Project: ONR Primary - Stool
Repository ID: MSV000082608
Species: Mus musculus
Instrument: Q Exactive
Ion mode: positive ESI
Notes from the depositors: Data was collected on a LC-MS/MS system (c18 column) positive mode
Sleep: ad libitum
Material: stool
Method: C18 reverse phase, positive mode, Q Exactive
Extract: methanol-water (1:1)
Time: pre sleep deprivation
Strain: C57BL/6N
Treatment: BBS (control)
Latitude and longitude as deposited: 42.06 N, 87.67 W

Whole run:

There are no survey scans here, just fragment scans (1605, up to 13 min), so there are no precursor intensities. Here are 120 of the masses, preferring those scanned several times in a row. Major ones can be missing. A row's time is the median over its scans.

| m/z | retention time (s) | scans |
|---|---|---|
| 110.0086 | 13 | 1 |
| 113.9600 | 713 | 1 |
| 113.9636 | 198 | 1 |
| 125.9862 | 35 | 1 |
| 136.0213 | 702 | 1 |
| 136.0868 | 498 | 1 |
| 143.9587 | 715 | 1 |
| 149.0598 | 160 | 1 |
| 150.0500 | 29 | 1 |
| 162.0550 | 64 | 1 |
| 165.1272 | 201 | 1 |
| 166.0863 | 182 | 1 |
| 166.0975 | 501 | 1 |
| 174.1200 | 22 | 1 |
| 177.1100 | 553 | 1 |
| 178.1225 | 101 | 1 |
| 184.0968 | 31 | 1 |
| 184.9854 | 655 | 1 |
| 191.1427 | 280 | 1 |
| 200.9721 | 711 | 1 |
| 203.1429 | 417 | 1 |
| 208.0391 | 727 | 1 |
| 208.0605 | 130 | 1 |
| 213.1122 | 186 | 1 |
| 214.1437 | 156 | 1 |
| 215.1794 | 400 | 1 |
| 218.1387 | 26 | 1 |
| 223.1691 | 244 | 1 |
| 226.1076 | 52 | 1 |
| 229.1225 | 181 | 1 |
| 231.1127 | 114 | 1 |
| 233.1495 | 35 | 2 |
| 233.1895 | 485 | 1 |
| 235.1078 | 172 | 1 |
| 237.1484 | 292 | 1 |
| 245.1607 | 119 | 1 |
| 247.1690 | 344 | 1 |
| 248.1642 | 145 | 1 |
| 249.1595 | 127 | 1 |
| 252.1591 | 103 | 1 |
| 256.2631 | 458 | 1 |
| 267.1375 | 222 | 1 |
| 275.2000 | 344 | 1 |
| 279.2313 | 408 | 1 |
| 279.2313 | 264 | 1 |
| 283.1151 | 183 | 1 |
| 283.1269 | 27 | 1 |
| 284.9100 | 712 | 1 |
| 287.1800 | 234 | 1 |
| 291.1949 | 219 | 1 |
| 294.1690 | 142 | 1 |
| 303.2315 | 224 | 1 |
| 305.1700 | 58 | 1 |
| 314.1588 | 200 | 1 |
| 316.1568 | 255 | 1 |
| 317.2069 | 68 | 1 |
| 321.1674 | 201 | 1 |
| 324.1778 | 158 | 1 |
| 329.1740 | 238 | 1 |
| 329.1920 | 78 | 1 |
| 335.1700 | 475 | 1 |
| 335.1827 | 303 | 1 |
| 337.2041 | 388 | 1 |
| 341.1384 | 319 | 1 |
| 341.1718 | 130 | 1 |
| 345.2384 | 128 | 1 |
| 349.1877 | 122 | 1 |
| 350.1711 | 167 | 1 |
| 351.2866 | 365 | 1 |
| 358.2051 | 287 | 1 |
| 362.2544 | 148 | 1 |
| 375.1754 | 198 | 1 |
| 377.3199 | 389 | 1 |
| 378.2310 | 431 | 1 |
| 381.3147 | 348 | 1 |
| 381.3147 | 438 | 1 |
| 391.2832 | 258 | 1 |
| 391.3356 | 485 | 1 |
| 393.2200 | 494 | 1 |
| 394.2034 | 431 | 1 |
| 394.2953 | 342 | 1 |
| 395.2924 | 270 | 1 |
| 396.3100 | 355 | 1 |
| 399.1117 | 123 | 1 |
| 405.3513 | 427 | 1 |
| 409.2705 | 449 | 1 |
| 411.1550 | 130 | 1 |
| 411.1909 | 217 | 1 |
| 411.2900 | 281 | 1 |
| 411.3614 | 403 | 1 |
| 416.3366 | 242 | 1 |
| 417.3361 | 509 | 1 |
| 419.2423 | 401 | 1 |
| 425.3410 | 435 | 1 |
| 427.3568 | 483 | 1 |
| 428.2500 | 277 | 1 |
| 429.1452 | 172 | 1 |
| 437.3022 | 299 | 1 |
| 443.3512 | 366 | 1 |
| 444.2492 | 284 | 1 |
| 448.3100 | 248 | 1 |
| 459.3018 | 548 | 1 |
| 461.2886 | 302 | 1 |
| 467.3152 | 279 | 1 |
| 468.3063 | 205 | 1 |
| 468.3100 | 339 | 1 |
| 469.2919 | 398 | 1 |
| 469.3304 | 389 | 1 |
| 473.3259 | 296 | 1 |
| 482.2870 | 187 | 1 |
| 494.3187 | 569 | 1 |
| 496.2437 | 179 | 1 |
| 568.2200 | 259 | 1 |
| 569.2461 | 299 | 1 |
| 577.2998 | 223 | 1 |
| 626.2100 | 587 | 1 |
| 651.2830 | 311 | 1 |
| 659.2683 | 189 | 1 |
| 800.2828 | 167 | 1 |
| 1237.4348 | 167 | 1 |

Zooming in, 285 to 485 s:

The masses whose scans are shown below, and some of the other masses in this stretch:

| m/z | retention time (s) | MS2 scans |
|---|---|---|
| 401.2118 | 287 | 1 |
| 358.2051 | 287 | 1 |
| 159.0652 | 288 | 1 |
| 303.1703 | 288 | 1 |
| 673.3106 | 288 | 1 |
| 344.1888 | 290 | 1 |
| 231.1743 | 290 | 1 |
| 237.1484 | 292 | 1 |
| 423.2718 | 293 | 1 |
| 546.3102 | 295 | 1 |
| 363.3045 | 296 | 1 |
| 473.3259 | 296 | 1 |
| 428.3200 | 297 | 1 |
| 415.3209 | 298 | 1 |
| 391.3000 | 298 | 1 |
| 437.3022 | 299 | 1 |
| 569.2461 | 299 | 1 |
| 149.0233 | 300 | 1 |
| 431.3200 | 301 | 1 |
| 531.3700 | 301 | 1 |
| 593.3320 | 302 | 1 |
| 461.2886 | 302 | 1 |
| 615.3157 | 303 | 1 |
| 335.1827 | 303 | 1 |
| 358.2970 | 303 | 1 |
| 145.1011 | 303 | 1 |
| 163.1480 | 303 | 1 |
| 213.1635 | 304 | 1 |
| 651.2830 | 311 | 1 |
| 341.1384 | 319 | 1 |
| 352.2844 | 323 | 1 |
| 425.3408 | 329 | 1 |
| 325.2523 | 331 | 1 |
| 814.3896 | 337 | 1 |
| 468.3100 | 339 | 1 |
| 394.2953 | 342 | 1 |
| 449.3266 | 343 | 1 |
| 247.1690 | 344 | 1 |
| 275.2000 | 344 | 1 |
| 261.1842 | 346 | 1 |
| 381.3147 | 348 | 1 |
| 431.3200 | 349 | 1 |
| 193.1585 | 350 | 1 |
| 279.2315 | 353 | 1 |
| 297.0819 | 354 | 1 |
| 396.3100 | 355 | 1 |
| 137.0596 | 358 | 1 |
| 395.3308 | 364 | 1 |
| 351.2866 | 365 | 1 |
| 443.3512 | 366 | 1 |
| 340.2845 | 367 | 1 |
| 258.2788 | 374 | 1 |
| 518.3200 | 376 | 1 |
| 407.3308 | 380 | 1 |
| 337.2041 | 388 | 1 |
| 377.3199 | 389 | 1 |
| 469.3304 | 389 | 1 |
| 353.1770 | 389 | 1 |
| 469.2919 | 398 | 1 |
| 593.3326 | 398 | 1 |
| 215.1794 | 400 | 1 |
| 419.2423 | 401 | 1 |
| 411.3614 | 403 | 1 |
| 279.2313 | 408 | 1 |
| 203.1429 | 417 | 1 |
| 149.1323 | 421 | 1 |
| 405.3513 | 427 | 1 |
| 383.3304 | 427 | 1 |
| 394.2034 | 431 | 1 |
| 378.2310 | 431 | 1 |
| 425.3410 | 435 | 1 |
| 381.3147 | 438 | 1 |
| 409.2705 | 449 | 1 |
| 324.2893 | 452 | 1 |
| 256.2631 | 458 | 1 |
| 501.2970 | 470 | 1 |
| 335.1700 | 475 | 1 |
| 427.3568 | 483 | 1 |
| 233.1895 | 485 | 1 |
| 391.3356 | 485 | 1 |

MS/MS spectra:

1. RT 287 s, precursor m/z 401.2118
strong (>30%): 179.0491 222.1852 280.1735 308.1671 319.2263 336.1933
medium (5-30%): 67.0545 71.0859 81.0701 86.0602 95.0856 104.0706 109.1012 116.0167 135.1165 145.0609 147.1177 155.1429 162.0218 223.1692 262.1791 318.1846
C19H33N2O5S+; most likely C19H32N2O5S as [M+H]+. No structure assigned.
Peaks: 67.0545 C5H7+ | 71.0859 C5H11+ | 81.0701 C6H9+ | 86.0602 C4H8NO+ | 95.0856 C7H11+ | 104.0706 C4H10NO2+ | 109.1012 C8H13+ | 116.0167 C4H6NOS+ | 135.1165 C10H15+ | 145.0609 C5H9N2O3+ | 147.1177 C11H15+ | 155.1429 C10H19O+ | 162.0218 C5H8NO3S+ | 222.1852 C14H24NO+ | 223.1692 C14H23O2+ | 262.1791 C16H24NO2+ | 280.1735 C16H26NOS+ | 308.1671 C17H26NO2S+ | 336.1933 C19H28O5+•

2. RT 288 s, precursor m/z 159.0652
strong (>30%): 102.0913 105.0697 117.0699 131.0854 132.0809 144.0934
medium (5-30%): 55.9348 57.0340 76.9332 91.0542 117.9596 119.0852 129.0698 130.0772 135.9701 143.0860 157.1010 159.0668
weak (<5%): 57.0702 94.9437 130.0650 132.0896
Reads as inorganic or metal-containing ion. A better scan would help confirm this.

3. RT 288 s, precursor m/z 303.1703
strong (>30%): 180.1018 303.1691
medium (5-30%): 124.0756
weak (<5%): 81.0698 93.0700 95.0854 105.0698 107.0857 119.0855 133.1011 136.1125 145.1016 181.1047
Best ion formula, uncertain: C17H23N2O3+.
Peaks: 81.0698 C6H9+ | 105.0698 C8H9+ | 124.0756 C7H10NO+ | 180.1018 C10H14NO2+ | 303.1691 C17H23N2O3+ precursor

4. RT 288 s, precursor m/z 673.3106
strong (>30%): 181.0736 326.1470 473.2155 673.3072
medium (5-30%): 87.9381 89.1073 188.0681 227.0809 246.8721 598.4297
C37H42N6NaO5+; most likely C37H42N6O5 as [M+Na]+. No structure assigned.
Peaks: 89.1073 C4H13N2+ | 181.0736 C10H10N2Na+ | 188.0681 C9H11NNaO2+ | 227.0809 C13H11N2O2+ | 473.2155 C25H30N4NaO4+ | 673.3072 C37H42N6NaO5+ precursor

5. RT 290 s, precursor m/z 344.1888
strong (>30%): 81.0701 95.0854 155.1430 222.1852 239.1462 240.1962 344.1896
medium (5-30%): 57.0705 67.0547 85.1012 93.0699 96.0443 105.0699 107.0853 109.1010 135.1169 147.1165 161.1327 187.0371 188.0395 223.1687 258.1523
C17H30NO4S+; most likely C17H29NO4S as [M+H]+. No structure assigned.
Peaks: 57.0705 C4H9+ | 67.0547 C5H7+ | 81.0701 C6H9+ | 85.1012 C6H13+ | 93.0699 C7H9+ | 95.0854 C7H11+ | 96.0443 C5H6NO+ | 105.0699 C8H9+ | 107.0853 C8H11+ | 109.1010 C8H13+ | 135.1169 C10H15+ | 147.1165 C11H15+ | 155.1430 C10H19O+ | 161.1327 C12H17+ | 222.1852 C14H24NO+ | 223.1687 C14H23O2+ | 239.1462 C14H23OS+ | 240.1962 C14H26NO2+ | 258.1523 C13H24NO2S+ | 344.1896 C17H30NO4S+ precursor

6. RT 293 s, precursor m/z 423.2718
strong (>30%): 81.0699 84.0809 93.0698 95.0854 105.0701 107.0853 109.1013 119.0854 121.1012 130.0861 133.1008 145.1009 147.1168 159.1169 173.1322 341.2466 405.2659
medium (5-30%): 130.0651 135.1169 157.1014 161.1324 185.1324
By mass alone: 173.1322 C13H17+, 161.1324 C12H17+, 159.1169 C12H15+, 157.1014 C12H13+, 147.1168 C11H15+, 145.1009 C11H13+, 135.1169 C10H15+, 133.1008 C10H13+, 130.0861 C6H12NO2+, 130.0651 C9H8N+, 121.1012 C9H13+, 119.0854 C9H11+, 109.1013 C8H13+, 107.0853 C8H11+, 105.0701 C8H9+, 95.0854 C7H11+, 93.0698 C7H9+, 84.0809 C5H10N+, 81.0699 C6H9+. No formula scored well. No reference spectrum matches.

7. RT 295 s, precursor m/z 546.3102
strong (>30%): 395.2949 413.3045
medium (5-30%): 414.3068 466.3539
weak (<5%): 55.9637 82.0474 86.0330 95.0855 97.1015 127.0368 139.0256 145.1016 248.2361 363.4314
The ion is C27H48NO8S+. A better scan would help confirm this.

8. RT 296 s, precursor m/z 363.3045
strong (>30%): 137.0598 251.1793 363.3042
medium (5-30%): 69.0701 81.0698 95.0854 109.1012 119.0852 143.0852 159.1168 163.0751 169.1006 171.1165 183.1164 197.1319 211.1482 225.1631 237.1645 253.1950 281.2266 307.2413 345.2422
Precursor loses C4H8 to 307.2413. By mass alone: 171.1165 C13H15+, 169.1006 C13H13+, 159.1168 C12H15+, 143.0852 C11H11+, 119.0852 C9H11+, 109.1012 C8H13+, 95.0854 C7H11+, 81.0698 C6H9+, 69.0701 C5H9+. No formula scored well. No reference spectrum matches.

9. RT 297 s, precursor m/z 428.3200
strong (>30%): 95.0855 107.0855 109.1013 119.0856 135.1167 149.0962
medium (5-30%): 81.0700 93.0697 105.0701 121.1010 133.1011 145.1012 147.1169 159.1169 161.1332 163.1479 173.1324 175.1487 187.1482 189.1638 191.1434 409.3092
By mass alone: 173.1324 C13H17+, 163.1479 C12H19+, 159.1169 C12H15+, 149.0962 C10H13O+, 147.1169 C11H15+, 145.1012 C11H13+, 135.1167 C10H15+, 133.1011 C10H13+, 121.1010 C9H13+, 119.0856 C9H11+, 109.1013 C8H13+, 107.0855 C8H11+, 105.0701 C8H9+, 95.0855 C7H11+, 93.0697 C7H9+, 81.0700 C6H9+. Ranked ion formulas (unconfirmed): C24H46NO3S+, score 0.18. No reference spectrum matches.

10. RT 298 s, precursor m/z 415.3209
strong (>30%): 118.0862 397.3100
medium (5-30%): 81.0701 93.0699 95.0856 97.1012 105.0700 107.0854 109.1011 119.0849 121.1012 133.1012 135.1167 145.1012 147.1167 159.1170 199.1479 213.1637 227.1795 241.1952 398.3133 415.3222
Likely trihydroxycholestanoic acid, CC(CCCC(C)C1CCC2C3C(O)CC4CC(O)CCC4(C)C3CC(O)C12C)C(=O)O or a close isomer (C27H46O5, [M+H-2H2O]+). Likely class: Steroids and steroid derivatives.
Candidates for C27H46O5 [M+H-2H2O]+, with the chance of each: 0.21 trihydroxycholestanoic acid, CC(CCCC(C)C1CCC2C3C(O)CC4CC(O)CCC4(C)C3CC(O)C12C)C(=O)O | 0.06 CC(CCCC(C)C1CC(O)C2C3C(O)CC4CC(O)CCC4(C)C3CCC12C)C(=O)O | 0.04 CCC1C(O)C2C(CC(O)C3(C)C(C(C)CC(C)C(=O)O)CCC23)C2(C)CCC(O)CC12 | 0.69 not listed
Peaks: 81.0701 C6H9+ | 93.0699 C7H9+ | 95.0856 C7H11+ | 97.1012 C7H13+ | 105.0700 C8H9+ | 107.0854 C8H11+ | 109.1011 C8H13+ | 119.0849 C9H11+ | 121.1012 C9H13+ | 133.1012 C10H13+ | 135.1167 C10H15+ | 145.1012 C11H13+ | 147.1167 C11H15+ | 159.1170 C12H15+ | 199.1479 C15H19+ | 213.1637 C16H21+ | 227.1795 C17H23+ | 241.1952 C18H25+ | 397.3100 C27H41O2+ | 415.3222 C27H43O3+ precursor

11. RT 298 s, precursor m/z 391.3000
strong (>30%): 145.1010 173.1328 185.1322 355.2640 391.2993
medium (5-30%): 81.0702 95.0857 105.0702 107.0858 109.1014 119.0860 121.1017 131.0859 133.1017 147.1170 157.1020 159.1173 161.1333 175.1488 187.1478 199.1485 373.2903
Best ion formula, uncertain: C28H39O+.
Peaks: 81.0702 C6H9+ | 95.0857 C7H11+ | 105.0702 C8H9+ | 107.0858 C8H11+ | 109.1014 C8H13+ | 119.0860 C9H11+ | 121.1017 C9H13+ | 131.0859 C10H11+ | 133.1017 C10H13+ | 145.1010 C11H13+ | 147.1170 C11H15+ | 157.1020 C12H13+ | 159.1173 C12H15+ | 161.1333 C12H17+ | 173.1328 C13H17+ | 175.1488 C13H19+ | 185.1322 C14H17+ | 187.1478 C14H19+ | 199.1485 C15H19+ | 373.2903 C28H37+ | 391.2993 C28H39O+ precursor

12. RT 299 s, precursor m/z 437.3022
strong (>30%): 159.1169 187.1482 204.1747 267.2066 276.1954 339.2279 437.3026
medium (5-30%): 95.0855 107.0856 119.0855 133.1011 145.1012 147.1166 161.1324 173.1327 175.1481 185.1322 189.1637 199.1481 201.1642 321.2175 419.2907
Ranked ion formulas (unconfirmed): C24H41N2O5+, score 0.78. Top candidate: [M+H]+ of C24H40N2O5. Assuming C24H41N2O5+: peaks explained: 419.2907 C24H39N2O4+, 339.2279 C18H31N2O4+, 321.2175 C18H29N2O3+, 276.1954 C17H26NO2+, 267.2066 C15H27N2O2+, 204.1747 C14H22N+, 201.1642 C15H21+, 199.1481 C15H19+, 189.1637 C14H21+, 187.1482 C14H19+, 185.1322 C14H17+, 175.1481 C13H19+, 173.1327 C13H17+, 161.1324 C12H17+, 159.1169 C12H15+, 147.1166 C11H15+, 145.1012 C11H13+, 133.1011 C10H13+, 119.0855 C9H11+, 107.0856 C8H11+, 95.0855 C7H11+. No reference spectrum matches.

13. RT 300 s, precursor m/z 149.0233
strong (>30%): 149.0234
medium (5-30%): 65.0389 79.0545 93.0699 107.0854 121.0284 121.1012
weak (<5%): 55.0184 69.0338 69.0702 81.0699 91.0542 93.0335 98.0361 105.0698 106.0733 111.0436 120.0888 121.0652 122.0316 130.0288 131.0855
The ion is C8H5O3+.

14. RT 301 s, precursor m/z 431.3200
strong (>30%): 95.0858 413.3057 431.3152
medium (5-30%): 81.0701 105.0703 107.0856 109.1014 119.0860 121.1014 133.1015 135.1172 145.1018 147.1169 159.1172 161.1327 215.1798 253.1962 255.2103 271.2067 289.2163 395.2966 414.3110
By mass alone: 161.1327 C12H17+, 159.1172 C12H15+, 147.1169 C11H15+, 145.1018 C11H13+, 135.1172 C10H15+, 133.1015 C10H13+, 121.1014 C9H13+, 119.0860 C9H11+, 109.1014 C8H13+, 107.0856 C8H11+, 105.0703 C8H9+, 95.0858 C7H11+, 81.0701 C6H9+. No formula scored well. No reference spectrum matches.

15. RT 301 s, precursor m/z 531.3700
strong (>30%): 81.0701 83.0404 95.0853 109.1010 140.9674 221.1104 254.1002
Best ion formula, uncertain: C29H55O6S+.

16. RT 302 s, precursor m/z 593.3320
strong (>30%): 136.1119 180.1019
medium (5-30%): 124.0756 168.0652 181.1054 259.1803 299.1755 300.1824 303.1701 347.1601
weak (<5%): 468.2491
[M+H]+ of C33H44N4O6; best candidate, uncertain: Urobilinogen, CCC1=C(C)C(Cc2[nH]c(Cc3[nH]c(CC4NC(=O)C(C)=C4CC)c(C)c3CCC(=O)O)c(CCC(=O)O)c2C)NC1=O.
Candidates for C33H44N4O6 [M+H]+, with the chance of each: 0.61 Urobilinogen, CCC1=C(C)C(Cc2[nH]c(Cc3[nH]c(CC4NC(=O)C(C)=C4CC)c(C)c3CCC(=O)O)c(CCC(=O)O)c2C)NC1=O | 0.08 CCC1=C(C)C(Cc2[nH]c(Cc3[nH]c(CC4NC(=O)C(CC)=C4C)c(C)c3CCC(=O)O)c(CCC(=O)O)c2C)NC1=O | 0.31 not listed
Peaks: 124.0756 C7H10NO+ | 136.1119 C9H14N+ | 168.0652 C8H10NO3+ | 180.1019 C10H14NO2+ | 259.1803 C16H23N2O+ | 299.1755 C18H23N2O2+ | 303.1701 C17H23N2O3+ | 347.1601 C18H23N2O5+ | 468.2491 C26H34N3O5+

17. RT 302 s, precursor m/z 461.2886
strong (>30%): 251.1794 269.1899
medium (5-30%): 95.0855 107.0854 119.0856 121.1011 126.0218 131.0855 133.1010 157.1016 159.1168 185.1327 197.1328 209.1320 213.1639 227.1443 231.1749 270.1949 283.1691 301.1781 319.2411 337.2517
C27H41O6+; most likely C27H40O6 as [M+H]+. No structure assigned. Likely class: Steroids and steroid derivatives.
Peaks: 95.0855 C7H11+ | 107.0854 C8H11+ | 119.0856 C9H11+ | 121.1011 C9H13+ | 131.0855 C10H11+ | 133.1010 C10H13+ | 157.1016 C12H13+ | 159.1168 C12H15+ | 185.1327 C14H17+ | 197.1328 C15H17+ | 209.1320 C16H17+ | 213.1639 C16H21+ | 231.1749 C16H23O+ | 251.1794 C19H23+ | 269.1899 C19H25O+ | 283.1691 C19H23O2+ | 319.2411 C24H31+ | 337.2517 C24H33O+

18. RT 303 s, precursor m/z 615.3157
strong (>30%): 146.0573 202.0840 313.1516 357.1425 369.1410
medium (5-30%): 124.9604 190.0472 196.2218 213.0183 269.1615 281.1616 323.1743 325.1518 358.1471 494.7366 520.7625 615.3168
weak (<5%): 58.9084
Elutes with scan 16, and the two masses fit one molecule, C33H44N4O6, as [M+H]+ there and [M+Na]+ here. The ion is then C33H44N4NaO6+.
Candidates for C33H44N4O6 [M+Na]+, with the chance of each: 0.23 C=CC1=C(C)C(Cc2[nH]c(CC3=C(CCC(=O)O)C(C)C(=CC4NC(=O)C(C)C4CC)N3)c(CCC(=O)O)c2C)NC1=O | 0.77 not listed
Peaks: 146.0573 C7H9NNaO+ | 190.0472 C8H9NNaO3+ | 202.0840 C10H13NNaO2+ | 323.1743 C20H23N2O2+ | 357.1425 C17H22N2NaO5+ | 369.1410 C18H22N2NaO5+ | 615.3168 C33H44N4NaO6+ precursor

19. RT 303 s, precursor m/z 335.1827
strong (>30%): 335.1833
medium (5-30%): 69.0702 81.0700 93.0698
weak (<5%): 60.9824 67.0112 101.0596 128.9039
C17H28NaO5+; most likely C17H28O5 as [M+Na]+. No structure assigned. A better scan would help confirm this.
Peaks: 69.0702 C5H9+ | 81.0700 C6H9+ | 93.0698 C7H9+ | 101.0596 C5H9O2+ | 335.1833 C17H28NaO5+ precursor

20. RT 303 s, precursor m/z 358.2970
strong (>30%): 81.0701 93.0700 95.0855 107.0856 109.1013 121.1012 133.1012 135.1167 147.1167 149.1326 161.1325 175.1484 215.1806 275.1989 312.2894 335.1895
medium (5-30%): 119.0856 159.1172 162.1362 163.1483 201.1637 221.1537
By mass alone: 149.1326 C11H17+, 147.1167 C11H15+, 135.1167 C10H15+, 133.1012 C10H13+, 121.1012 C9H13+, 119.0856 C9H11+, 109.1013 C8H13+, 107.0856 C8H11+, 95.0855 C7H11+, 93.0700 C7H9+, 81.0701 C6H9+. No formula scored well. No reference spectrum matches.

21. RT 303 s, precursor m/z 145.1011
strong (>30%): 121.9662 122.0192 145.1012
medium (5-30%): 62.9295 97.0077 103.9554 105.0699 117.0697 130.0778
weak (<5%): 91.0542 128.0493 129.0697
The ion is C11H13+. A better scan would help confirm this. Some main peaks are unassigned, so the spectrum may be mixed.

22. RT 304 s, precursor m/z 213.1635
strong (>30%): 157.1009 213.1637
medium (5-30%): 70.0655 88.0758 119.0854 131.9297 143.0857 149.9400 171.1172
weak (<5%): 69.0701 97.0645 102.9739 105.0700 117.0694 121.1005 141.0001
Precursor loses C3H6 to 171.1172, C4H8 to 157.1009. By mass alone: 171.1172 C13H15+, 157.1009 C12H13+, 143.0857 C11H11+, 121.1005 C9H13+, 119.0854 C9H11+, 117.0694 C9H9+, 105.0700 C8H9+, 69.0701 C5H9+. No formula scored well. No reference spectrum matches.

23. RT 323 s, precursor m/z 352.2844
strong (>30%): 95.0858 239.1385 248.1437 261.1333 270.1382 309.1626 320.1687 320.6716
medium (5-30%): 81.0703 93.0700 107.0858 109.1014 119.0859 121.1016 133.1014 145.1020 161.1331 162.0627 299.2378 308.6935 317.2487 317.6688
Best ion formula, uncertain: C21H38NO3+. Some main peaks are unassigned, so the spectrum may be mixed.

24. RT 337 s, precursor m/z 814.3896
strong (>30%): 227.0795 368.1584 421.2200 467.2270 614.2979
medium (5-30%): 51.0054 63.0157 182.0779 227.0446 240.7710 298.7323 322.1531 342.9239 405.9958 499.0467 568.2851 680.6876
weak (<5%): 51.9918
C44H53N7NaO7+; most likely C44H53N7O7 as [M+Na]+. No structure assigned.
Peaks: 227.0446 C12H7N2O3+ | 227.0795 C11H12N2NaO2+ | 322.1531 C17H21N3NaO2+

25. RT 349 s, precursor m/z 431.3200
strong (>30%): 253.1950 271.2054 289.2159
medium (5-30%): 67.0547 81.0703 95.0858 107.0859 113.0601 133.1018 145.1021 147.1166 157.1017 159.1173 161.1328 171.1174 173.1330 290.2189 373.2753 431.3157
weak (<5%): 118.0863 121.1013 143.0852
By mass alone: 173.1330 C13H17+, 171.1174 C13H15+, 161.1328 C12H17+, 159.1173 C12H15+, 157.1017 C12H13+, 147.1166 C11H15+, 133.1018 C10H13+, 113.0601 C6H9O2+, 107.0859 C8H11+, 95.0858 C7H11+, 81.0703 C6H9+, 67.0547 C5H7+. No formula scored well. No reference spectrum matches.

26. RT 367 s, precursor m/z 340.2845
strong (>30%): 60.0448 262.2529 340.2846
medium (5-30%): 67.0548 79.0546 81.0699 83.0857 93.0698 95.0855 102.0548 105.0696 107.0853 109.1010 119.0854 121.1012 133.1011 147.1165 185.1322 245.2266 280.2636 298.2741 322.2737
Tentatively the lipid Cer 20:2;O2 (C20H37NO3, [M+H]+).
Peaks: 60.0448 C2H6NO+ | 67.0548 C5H7+ | 79.0546 C6H7+ | 81.0699 C6H9+ | 83.0857 C6H11+ | 93.0698 C7H9+ | 95.0855 C7H11+ | 102.0548 C4H8NO2+ | 105.0696 C8H9+ | 107.0853 C8H11+ | 109.1010 C8H13+ | 119.0854 C9H11+ | 121.1012 C9H13+ | 133.1011 C10H13+ | 147.1165 C11H15+ | 185.1322 C14H17+ | 245.2266 C18H29+ | 262.2529 C18H32N+ | 280.2636 C18H34NO+ | 298.2741 C18H36NO2+ | 322.2737 C20H36NO2+ | 340.2846 C20H38NO3+ precursor

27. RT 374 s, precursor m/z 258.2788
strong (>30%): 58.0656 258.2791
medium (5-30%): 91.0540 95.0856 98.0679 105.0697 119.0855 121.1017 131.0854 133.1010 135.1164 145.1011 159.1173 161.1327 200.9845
Best ion formula, uncertain: C16H36NO+.

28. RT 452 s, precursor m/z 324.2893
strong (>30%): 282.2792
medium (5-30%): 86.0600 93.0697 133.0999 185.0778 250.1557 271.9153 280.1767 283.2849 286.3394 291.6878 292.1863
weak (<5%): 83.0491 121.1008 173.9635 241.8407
The ion is C20H38NO2+. A better scan would help confirm this.
Peaks: 83.0491 C5H7O+ | 86.0600 C4H8NO+ | 93.0697 C7H9+ | 121.1008 C9H13+ | 282.2792 C18H36NO+

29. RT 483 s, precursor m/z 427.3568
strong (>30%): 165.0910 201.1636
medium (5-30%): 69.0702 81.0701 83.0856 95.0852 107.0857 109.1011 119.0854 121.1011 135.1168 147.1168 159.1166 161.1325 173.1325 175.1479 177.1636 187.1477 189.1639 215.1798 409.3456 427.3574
[M+H]+ of C29H46O2; best candidate, uncertain: CC(C)=CCCC(C)=CCCC(C)CCCC1(C)CCc2c(C)c(O)c(C)c(C)c2O1.
Candidates for C29H46O2 [M+H]+, with the chance of each: 0.54 CC(C)=CCCC(C)=CCCC(C)CCCC1(C)CCc2c(C)c(O)c(C)c(C)c2O1 | 0.07 CC(C)=CCCC(C)=CCCC(C)=CCCC(C)CCc1c(C)c(O)c(C)c(C)c1O | 0.04 C=CC(C(C)CCC=C(C)CCCC(C)C)C1(C)CCc2c(C)c(O)c(C)c(C)c2O1 | 0.35 not listed
Peaks: 69.0702 C5H9+ | 81.0701 C6H9+ | 83.0856 C6H11+ | 95.0852 C7H11+ | 107.0857 C8H11+ | 109.1011 C8H13+ | 119.0854 C9H11+ | 121.1011 C9H13+ | 135.1168 C10H15+ | 147.1168 C11H15+ | 159.1166 C12H15+ | 161.1325 C12H17+ | 165.0910 C10H13O2+ | 173.1325 C13H17+ | 175.1479 C13H19+ | 177.1636 C13H21+ | 187.1477 C14H19+ | 189.1639 C14H21+ | 201.1636 C15H21+ | 215.1798 C16H23+ | 409.3456 C29H45O+ | 427.3574 C29H47O2+ precursor

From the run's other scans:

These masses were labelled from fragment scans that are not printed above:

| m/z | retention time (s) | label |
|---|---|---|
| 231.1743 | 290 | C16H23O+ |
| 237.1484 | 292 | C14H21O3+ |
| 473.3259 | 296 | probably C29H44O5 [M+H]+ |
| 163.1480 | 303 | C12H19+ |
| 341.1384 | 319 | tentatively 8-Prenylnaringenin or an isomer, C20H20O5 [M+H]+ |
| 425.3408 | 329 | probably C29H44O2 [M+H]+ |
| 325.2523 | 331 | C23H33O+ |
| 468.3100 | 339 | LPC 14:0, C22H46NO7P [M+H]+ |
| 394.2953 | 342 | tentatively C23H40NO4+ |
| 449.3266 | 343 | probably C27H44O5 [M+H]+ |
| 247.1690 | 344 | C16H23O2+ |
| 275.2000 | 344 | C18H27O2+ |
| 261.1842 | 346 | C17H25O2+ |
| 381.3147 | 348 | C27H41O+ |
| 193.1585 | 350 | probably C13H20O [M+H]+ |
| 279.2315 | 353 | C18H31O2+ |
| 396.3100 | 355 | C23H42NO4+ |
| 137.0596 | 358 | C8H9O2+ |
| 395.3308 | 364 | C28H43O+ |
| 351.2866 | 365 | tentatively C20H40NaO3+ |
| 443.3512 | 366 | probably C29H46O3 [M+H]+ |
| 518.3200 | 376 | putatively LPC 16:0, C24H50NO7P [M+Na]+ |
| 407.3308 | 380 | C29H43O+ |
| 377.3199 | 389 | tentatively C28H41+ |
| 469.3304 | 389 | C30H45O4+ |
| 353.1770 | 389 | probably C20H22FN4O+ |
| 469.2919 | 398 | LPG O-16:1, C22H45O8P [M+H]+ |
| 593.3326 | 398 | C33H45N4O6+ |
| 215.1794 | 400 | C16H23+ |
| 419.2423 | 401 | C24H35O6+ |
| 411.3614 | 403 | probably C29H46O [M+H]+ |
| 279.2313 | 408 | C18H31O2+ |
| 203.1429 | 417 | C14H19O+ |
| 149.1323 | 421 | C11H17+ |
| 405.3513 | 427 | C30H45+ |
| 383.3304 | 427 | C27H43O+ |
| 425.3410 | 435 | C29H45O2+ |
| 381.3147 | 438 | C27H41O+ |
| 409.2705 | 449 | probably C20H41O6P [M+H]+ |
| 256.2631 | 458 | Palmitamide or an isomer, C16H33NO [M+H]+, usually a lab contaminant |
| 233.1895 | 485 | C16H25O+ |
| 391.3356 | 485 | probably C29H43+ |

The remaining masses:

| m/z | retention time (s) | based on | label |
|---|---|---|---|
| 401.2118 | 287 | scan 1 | probably C19H32N2O5S [M+H]+ |
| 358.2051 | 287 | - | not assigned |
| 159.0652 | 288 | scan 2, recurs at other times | probably an inorganic or metal-containing ion (perhaps background, or a peak's tail) |
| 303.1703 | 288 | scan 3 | tentatively C17H23N2O3+ |
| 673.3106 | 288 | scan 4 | probably C37H42N6O5 [M+Na]+ |
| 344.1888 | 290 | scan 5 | probably C17H29NO4S [M+H]+ |
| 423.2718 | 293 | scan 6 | not assigned |
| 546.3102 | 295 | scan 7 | probably C27H48NO8S+ |
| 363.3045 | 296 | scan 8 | not assigned |
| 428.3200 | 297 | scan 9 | not assigned |
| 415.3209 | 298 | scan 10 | likely trihydroxycholestanoic acid or an isomer, C27H46O5 [M+H-2H2O]+ |
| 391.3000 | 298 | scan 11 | tentatively C28H39O+ |
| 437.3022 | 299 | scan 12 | not assigned |
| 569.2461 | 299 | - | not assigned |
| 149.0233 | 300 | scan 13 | probably C8H5O3+ |
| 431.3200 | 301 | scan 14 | not assigned |
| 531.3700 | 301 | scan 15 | tentatively C29H55O6S+ |
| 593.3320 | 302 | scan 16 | tentatively Urobilinogen, C33H44N4O6 [M+H]+ |
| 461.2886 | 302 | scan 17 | probably C27H40O6 [M+H]+ |
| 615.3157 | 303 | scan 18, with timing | probably [M+Na]+ of the molecule that gives 593.3320 (tentatively Urobilinogen) |
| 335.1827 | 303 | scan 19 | probably C17H28O5 [M+Na]+ |
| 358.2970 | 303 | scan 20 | not assigned |
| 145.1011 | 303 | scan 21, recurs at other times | probably C11H13+ (the spectrum may be mixed) (perhaps background, or a peak's tail) |
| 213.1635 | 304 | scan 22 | not assigned |
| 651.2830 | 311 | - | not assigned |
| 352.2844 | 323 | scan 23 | tentatively C21H38NO3+ (the spectrum may be mixed) |
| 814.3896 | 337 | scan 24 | probably C44H53N7O7 [M+Na]+ |
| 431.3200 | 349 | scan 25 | not assigned |
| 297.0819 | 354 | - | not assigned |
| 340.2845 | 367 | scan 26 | tentatively Cer 20:2;O2, C20H37NO3 [M+H]+ |
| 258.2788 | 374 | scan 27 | tentatively C16H36NO+ |
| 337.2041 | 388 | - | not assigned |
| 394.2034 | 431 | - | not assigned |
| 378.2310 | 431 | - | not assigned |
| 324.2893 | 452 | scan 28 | probably C20H38NO2+ |
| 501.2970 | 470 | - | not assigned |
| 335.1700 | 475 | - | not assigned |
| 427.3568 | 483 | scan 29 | tentatively CC(C)=CCCC(C)=CCCC(C)CCCC1(C)CCc2c(C)c(O)c(C)c(C)c2O1, C29H46O2 [M+H]+ |

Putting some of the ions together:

- At 302 s, 2 masses probably come from one molecule, tentatively Urobilinogen (C33H44N4O6): 593.3320 [M+H]+ and 615.3157 [M+Na]+.